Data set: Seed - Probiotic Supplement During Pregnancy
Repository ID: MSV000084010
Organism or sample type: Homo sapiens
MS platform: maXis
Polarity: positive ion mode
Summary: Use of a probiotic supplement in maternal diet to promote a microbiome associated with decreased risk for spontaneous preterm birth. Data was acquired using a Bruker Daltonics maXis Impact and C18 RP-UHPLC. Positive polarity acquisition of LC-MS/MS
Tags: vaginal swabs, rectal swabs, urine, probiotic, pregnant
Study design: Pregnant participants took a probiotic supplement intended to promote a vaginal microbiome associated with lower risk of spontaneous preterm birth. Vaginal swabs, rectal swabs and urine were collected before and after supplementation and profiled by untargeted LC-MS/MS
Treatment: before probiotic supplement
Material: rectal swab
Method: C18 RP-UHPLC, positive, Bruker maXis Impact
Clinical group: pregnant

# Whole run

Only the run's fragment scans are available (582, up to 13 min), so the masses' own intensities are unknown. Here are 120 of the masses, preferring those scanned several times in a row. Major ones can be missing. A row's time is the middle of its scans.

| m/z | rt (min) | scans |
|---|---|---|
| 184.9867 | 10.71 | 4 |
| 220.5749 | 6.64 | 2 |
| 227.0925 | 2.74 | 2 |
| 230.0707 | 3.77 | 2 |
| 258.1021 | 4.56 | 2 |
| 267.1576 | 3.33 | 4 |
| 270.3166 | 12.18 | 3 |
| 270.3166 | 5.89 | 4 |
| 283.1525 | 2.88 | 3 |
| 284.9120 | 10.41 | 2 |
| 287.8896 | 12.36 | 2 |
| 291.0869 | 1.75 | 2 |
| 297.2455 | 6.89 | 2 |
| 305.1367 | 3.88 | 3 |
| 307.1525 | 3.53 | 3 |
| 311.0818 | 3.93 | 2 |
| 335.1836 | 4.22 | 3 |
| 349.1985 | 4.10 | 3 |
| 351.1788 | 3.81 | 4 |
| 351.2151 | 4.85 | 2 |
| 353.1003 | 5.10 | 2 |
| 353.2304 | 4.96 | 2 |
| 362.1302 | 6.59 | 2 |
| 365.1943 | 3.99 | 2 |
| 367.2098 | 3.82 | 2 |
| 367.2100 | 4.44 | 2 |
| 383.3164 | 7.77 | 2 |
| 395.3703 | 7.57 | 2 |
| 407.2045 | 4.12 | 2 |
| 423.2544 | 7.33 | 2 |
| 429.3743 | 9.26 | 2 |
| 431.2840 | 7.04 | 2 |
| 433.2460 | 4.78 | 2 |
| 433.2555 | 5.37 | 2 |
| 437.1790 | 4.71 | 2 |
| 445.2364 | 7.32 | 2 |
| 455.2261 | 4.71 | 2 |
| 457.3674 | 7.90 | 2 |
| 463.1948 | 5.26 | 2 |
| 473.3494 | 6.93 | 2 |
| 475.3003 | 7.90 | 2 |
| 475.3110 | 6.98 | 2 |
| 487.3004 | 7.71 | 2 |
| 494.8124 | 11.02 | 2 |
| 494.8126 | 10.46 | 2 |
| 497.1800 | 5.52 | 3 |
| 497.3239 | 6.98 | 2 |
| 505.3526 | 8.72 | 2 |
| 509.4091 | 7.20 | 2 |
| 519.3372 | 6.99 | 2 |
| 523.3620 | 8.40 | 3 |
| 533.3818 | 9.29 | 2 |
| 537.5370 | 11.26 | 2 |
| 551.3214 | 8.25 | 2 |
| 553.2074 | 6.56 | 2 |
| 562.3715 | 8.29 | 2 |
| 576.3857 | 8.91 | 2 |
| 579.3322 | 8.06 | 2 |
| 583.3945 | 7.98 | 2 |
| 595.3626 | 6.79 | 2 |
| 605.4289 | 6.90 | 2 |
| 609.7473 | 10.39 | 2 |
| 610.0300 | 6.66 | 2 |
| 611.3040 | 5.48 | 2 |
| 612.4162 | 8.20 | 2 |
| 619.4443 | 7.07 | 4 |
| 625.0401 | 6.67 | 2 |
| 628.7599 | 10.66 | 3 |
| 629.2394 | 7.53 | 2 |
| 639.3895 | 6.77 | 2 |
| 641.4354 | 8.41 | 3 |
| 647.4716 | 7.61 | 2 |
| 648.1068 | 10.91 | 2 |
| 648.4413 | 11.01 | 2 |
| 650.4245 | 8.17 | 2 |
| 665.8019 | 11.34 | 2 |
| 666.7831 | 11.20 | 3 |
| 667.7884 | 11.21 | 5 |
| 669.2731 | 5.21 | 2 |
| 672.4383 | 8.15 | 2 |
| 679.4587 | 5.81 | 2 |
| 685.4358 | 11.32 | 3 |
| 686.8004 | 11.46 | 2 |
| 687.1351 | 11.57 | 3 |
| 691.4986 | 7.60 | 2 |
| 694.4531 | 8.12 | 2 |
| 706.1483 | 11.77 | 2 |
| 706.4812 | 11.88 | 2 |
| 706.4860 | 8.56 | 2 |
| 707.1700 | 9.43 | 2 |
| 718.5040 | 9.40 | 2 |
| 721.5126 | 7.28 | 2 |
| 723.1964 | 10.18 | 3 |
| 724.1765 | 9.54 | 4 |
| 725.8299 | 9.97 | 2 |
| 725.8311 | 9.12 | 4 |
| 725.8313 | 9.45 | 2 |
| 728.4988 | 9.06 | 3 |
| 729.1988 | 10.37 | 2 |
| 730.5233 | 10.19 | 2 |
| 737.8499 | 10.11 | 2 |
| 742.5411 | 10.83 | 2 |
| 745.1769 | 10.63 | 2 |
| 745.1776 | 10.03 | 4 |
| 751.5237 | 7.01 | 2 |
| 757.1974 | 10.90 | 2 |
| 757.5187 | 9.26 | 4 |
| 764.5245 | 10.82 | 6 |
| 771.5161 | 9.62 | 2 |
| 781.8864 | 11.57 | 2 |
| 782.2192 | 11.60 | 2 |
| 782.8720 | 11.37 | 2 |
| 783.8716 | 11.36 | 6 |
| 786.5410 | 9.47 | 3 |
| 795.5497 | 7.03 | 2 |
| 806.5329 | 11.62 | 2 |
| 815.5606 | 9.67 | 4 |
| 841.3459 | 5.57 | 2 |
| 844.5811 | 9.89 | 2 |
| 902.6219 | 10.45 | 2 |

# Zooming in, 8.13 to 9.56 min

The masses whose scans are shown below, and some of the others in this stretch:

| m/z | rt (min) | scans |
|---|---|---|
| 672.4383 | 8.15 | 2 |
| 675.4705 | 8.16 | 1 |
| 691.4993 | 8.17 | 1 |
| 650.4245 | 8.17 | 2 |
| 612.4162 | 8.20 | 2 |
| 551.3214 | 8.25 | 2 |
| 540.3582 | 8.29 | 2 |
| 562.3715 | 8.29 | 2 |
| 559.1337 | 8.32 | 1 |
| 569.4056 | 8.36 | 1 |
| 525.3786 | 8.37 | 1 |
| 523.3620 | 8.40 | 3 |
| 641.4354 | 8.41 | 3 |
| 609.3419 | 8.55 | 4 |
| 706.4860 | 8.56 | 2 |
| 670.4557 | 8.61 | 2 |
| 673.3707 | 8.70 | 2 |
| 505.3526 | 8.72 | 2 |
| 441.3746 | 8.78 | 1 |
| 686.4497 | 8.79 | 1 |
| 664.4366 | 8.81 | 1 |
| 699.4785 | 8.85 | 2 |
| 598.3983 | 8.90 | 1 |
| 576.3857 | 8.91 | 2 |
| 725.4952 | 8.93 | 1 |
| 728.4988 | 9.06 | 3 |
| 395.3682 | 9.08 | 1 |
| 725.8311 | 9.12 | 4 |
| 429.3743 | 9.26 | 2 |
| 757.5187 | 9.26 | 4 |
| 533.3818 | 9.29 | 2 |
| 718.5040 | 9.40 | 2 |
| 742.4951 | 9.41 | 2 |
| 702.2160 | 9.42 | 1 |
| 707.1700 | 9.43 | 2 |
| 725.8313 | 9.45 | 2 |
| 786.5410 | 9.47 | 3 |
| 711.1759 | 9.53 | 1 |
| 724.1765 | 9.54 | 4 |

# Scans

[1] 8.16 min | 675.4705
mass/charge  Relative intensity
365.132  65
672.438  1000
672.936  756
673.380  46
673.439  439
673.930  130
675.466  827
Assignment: Ion formula probably C34H68NaO11+.

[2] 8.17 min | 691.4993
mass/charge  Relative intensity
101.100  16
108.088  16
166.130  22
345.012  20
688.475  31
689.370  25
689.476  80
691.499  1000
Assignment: Ion formula probably C36H72N2O8P+. This scan alone may not settle the call.

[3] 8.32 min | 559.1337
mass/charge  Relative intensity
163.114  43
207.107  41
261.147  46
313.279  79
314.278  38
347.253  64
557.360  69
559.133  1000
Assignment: Likely siloxane background ion. This scan alone may not settle the call. Confidence 0.93.

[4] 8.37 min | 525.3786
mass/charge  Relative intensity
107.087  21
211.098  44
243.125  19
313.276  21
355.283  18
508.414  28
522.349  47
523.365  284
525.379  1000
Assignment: Ion C28H54NaO7+, likely [M+Na]+ of C28H54O7; structure open.

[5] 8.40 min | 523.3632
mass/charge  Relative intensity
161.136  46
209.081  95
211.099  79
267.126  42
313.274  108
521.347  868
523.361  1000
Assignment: Ion formula probably C28H52NaO7+.

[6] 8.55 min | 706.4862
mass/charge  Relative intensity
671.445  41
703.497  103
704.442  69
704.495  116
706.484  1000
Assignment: Ion formula probably C40H69NO7P+. This scan alone may not settle the call.

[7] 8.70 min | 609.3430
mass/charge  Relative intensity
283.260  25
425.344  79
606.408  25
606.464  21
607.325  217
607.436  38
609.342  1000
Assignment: Likely siloxane background ion. This scan alone may not settle the call. Confidence 0.92.

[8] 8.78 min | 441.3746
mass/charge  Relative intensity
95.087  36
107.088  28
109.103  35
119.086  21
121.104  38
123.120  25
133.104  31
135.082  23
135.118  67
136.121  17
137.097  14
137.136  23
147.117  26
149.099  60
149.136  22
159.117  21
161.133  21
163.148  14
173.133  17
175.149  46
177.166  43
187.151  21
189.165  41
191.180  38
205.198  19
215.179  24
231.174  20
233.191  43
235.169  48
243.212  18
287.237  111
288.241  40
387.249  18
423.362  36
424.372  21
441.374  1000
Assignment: Likely 11-oxo-alpha-amyrin, CC1CCC2(C)CCC3(C)C(=CC(=O)C4C5(C)CCC(O)C(C)(C)C5CCC43C)C2C1C (C30H48O2, [M+H]+). Confidence 0.71.
Ranked candidates for C30H48O2 [M+H]+: 11-oxo-alpha-amyrin, CC1CCC2(C)CCC3(C)C(=CC(=O)C4C5(C)CCC(O)C(C)(C)C5CCC43C)C2C1C: 71% | 11-oxo-beta-amyrin, CC1(C)CCC2(C)CCC3(C)C(=CC(=O)C4C5(C)CCC(O)C(C)(C)C5CCC43C)C2C1: 16% | none of these: 13%
Annotated peaks: m/z 441.374 C30H49O2+ (precursor) | m/z 423.362 C30H47O+ loss of H2O | m/z 287.237 C20H31O+ | m/z 243.212 C18H27+ | m/z 235.169 C15H23O2+ | m/z 233.191 C16H25O+ | m/z 231.174 C16H23O+ | m/z 215.179 C16H23+ | m/z 191.180 C14H23+ | m/z 189.165 C14H21+ | m/z 187.151 C14H19+ | m/z 177.166 C13H21+ | m/z 175.149 C13H19+ | m/z 173.133 C13H17+ | m/z 163.148 C12H19+ | m/z 161.133 C12H17+ | m/z 159.117 C12H15+ | m/z 147.117 C11H15+ | m/z 137.097 C9H13O+ | m/z 135.118 C10H15+ | m/z 135.082 C9H11O+ | m/z 119.086 C9H11+ | m/z 109.103 C8H13+ | m/z 95.087 C7H11+

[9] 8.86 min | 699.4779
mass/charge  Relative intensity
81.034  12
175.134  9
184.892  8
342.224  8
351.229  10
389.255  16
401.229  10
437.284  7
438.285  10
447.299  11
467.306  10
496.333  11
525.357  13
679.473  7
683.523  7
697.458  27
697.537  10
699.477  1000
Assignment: Ion formula probably C38H69NO8P+. What was isolated is the M+1 isotope of that ion.

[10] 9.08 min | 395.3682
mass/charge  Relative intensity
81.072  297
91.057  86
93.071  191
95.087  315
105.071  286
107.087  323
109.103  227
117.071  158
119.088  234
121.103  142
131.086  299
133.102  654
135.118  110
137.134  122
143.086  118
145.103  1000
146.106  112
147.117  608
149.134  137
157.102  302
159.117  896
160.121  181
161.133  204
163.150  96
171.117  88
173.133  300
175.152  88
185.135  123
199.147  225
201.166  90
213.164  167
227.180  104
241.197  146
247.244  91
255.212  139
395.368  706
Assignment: Ion C29H47+, likely [M+H-2H2O]+ of C29H50O2; structure open. Confidence 0.90.
Annotated peaks: m/z 395.368 C29H47+ (precursor) | m/z 255.212 C19H27+ | m/z 247.244 C18H31+ | m/z 241.197 C18H25+ | m/z 227.180 C17H23+ | m/z 213.164 C16H21+ | m/z 201.166 C15H21+ | m/z 199.147 C15H19+ | m/z 185.135 C14H17+ | m/z 173.133 C13H17+ | m/z 171.117 C13H15+ | m/z 163.150 C12H19+ | m/z 161.133 C12H17+ | m/z 159.117 C12H15+ | m/z 157.102 C12H13+ | m/z 149.134 C11H17+ | m/z 147.117 C11H15+ | m/z 145.103 C11H13+ | m/z 143.086 C11H11+ | m/z 137.134 C10H17+ | m/z 135.118 C10H15+ | m/z 133.102 C10H13+ | m/z 131.086 C10H11+ | m/z 121.103 C9H13+ | m/z 119.088 C9H11+ | m/z 117.071 C9H9+ | m/z 109.103 C8H13+ | m/z 107.087 C8H11+ | m/z 105.071 C8H9+ | m/z 95.087 C7H11+ | m/z 93.071 C7H9+ | m/z 81.072 C6H9+

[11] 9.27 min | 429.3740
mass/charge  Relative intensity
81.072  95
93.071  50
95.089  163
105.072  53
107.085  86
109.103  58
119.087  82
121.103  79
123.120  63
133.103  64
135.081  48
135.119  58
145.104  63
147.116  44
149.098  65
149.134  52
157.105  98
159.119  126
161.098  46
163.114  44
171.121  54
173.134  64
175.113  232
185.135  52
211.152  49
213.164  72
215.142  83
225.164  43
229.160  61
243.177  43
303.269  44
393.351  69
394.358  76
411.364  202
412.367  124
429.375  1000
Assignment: [M+H]+ of C29H48O2; a weak lead is CCC(CCC(C)C1CCC2C3C(=O)C=C4CC(O)CCC4(C)C3CCC12C)C(C)C or something close to it. Confidence 0.50.
Ranked candidates for C29H48O2 [M+H]+: CCC(CCC(C)C1CCC2C3C(=O)C=C4CC(O)CCC4(C)C3CCC12C)C(C)C: 24% | 6alpha-hydroxystigmast-4-en-3-one, CCC(CCC(C)C1CCC2C3CC(O)C4=CC(=O)CCC4(C)C3CCC12C)C(C)C: 10% | CCC(CCC(C)C1CCC2C3C(C=O)=C4CC(O)CCC4(C)C3CCC12C)C(C)C: 5% | none of these: 61%
Annotated peaks: m/z 429.375 C29H49O2+ (precursor) | m/z 411.364 C29H47O+ loss of H2O | m/z 393.351 C29H45+ loss of 2 H2O | m/z 303.269 C21H35O+ | m/z 243.177 C17H23O+ | m/z 229.160 C16H21O+ | m/z 225.164 C17H21+ | m/z 215.142 C15H19O+ | m/z 213.164 C16H21+ | m/z 185.135 C14H17+ | m/z 175.113 C12H15O+ | m/z 173.134 C13H17+ | m/z 163.114 C11H15O+ | m/z 161.098 C11H13O+ | m/z 149.134 C11H17+ | m/z 149.098 C10H13O+ | m/z 147.116 C11H15+ | m/z 135.081 C9H11O+ | m/z 133.103 C10H13+ | m/z 121.103 C9H13+ | m/z 119.087 C9H11+ | m/z 109.103 C8H13+ | m/z 107.085 C8H11+ | m/z 105.072 C8H9+ | m/z 93.071 C7H9+

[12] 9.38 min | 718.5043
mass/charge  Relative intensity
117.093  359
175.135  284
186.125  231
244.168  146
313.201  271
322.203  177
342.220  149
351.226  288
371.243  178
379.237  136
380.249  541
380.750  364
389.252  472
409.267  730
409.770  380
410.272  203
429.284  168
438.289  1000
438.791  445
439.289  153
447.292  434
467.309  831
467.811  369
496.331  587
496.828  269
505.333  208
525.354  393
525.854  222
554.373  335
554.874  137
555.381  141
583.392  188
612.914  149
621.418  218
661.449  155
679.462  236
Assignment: Small ions: 117.093 C6H13O2+. Tentative formulas, best first: C38H73NO9P+ 0.16. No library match.

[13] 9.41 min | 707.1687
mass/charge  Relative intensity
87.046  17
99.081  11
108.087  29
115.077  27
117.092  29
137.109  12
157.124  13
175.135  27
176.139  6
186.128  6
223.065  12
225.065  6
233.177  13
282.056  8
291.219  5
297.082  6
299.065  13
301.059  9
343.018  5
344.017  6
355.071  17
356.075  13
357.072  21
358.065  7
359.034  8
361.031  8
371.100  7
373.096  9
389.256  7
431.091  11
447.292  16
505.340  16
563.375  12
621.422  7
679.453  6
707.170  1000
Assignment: Small ions: 137.109 C8H13N2+, 87.046 C4H7O2+. No formula scored well. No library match.

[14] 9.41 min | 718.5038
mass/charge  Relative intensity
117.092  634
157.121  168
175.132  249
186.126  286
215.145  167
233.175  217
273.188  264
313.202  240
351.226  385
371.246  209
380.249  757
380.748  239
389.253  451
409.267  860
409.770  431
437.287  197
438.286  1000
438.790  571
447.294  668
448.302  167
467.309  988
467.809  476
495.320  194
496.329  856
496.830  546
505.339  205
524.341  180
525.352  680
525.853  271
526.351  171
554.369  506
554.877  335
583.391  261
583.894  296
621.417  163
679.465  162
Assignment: Tentative formulas, best first: C38H73NO9P+ 0.14. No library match.

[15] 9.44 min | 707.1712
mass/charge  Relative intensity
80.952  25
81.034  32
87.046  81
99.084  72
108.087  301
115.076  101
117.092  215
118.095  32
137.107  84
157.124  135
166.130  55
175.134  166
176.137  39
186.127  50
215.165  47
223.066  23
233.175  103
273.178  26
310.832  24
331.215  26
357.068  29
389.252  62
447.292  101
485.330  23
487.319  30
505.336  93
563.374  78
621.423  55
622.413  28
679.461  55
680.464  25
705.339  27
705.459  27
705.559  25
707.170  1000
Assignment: Likely siloxane background ion. This scan alone may not settle the call. Confidence 0.93.

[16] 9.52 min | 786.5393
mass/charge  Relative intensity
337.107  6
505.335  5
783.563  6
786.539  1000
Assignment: Ion formula probably C42H77NO10P+. This scan alone may not settle the call.

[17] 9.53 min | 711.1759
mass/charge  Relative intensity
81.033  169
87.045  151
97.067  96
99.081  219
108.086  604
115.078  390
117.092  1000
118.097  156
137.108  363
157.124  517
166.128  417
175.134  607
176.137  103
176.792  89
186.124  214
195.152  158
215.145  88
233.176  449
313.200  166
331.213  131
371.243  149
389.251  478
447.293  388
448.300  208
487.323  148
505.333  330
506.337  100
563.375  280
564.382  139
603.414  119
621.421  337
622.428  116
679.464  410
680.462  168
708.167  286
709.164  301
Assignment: Small ions: 97.067 C6H9O+, 87.045 C4H7O2+. No formula scored well. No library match.

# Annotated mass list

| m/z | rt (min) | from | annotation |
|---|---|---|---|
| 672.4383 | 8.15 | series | probably an ethoxylated polymer, one of a series with steps of C2H4O |
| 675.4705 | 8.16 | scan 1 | tentatively C34H68NaO11+ |
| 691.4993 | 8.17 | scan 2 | tentatively C36H72N2O8P+ |
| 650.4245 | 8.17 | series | probably an ethoxylated polymer, one of a series with steps of C2H4O |
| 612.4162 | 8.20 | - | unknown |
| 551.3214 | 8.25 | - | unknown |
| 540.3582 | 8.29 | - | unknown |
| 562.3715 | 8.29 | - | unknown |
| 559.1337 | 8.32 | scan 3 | probably a siloxane background ion |
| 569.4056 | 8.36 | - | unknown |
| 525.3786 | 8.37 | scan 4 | probably C28H54O7 [M+Na]+ |
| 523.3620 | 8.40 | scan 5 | tentatively C28H52NaO7+ |
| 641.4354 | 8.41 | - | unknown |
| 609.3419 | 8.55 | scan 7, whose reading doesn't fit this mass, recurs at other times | unknown (perhaps background, or a peak's tail) |
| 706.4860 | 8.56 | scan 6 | tentatively C40H69NO7P+ |
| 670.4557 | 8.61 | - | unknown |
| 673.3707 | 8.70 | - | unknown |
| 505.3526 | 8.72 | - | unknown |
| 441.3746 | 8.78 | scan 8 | likely 11-oxo-alpha-amyrin, C30H48O2 [M+H]+ |
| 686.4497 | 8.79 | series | probably an ethoxylated polymer, one of a series with steps of C2H4O |
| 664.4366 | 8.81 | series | probably an ethoxylated polymer, one of a series with steps of C2H4O |
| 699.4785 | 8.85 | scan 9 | perhaps an isotope peak of C38H69NO8P+ |
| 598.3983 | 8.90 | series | probably an ethoxylated polymer, one of a series with steps of C2H4O |
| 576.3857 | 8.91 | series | probably an ethoxylated polymer, one of a series with steps of C2H4O |
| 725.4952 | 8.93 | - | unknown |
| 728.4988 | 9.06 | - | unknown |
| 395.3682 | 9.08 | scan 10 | probably C29H50O2 [M+H-2H2O]+ |
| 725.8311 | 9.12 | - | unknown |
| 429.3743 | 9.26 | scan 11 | tentatively CCC(CCC(C)C1CCC2C3C(=O)C=C4CC(O)CCC4(C)C3CCC12C)C(C)C or an isomer, C29H48O2 [M+H]+ |
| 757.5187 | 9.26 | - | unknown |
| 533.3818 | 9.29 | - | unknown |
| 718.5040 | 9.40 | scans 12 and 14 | unknown |
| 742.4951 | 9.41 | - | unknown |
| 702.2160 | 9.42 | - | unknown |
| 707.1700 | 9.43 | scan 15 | probably a siloxane background ion |
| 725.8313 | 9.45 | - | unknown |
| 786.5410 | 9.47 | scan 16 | tentatively C42H77NO10P+ |
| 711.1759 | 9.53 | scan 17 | unknown |
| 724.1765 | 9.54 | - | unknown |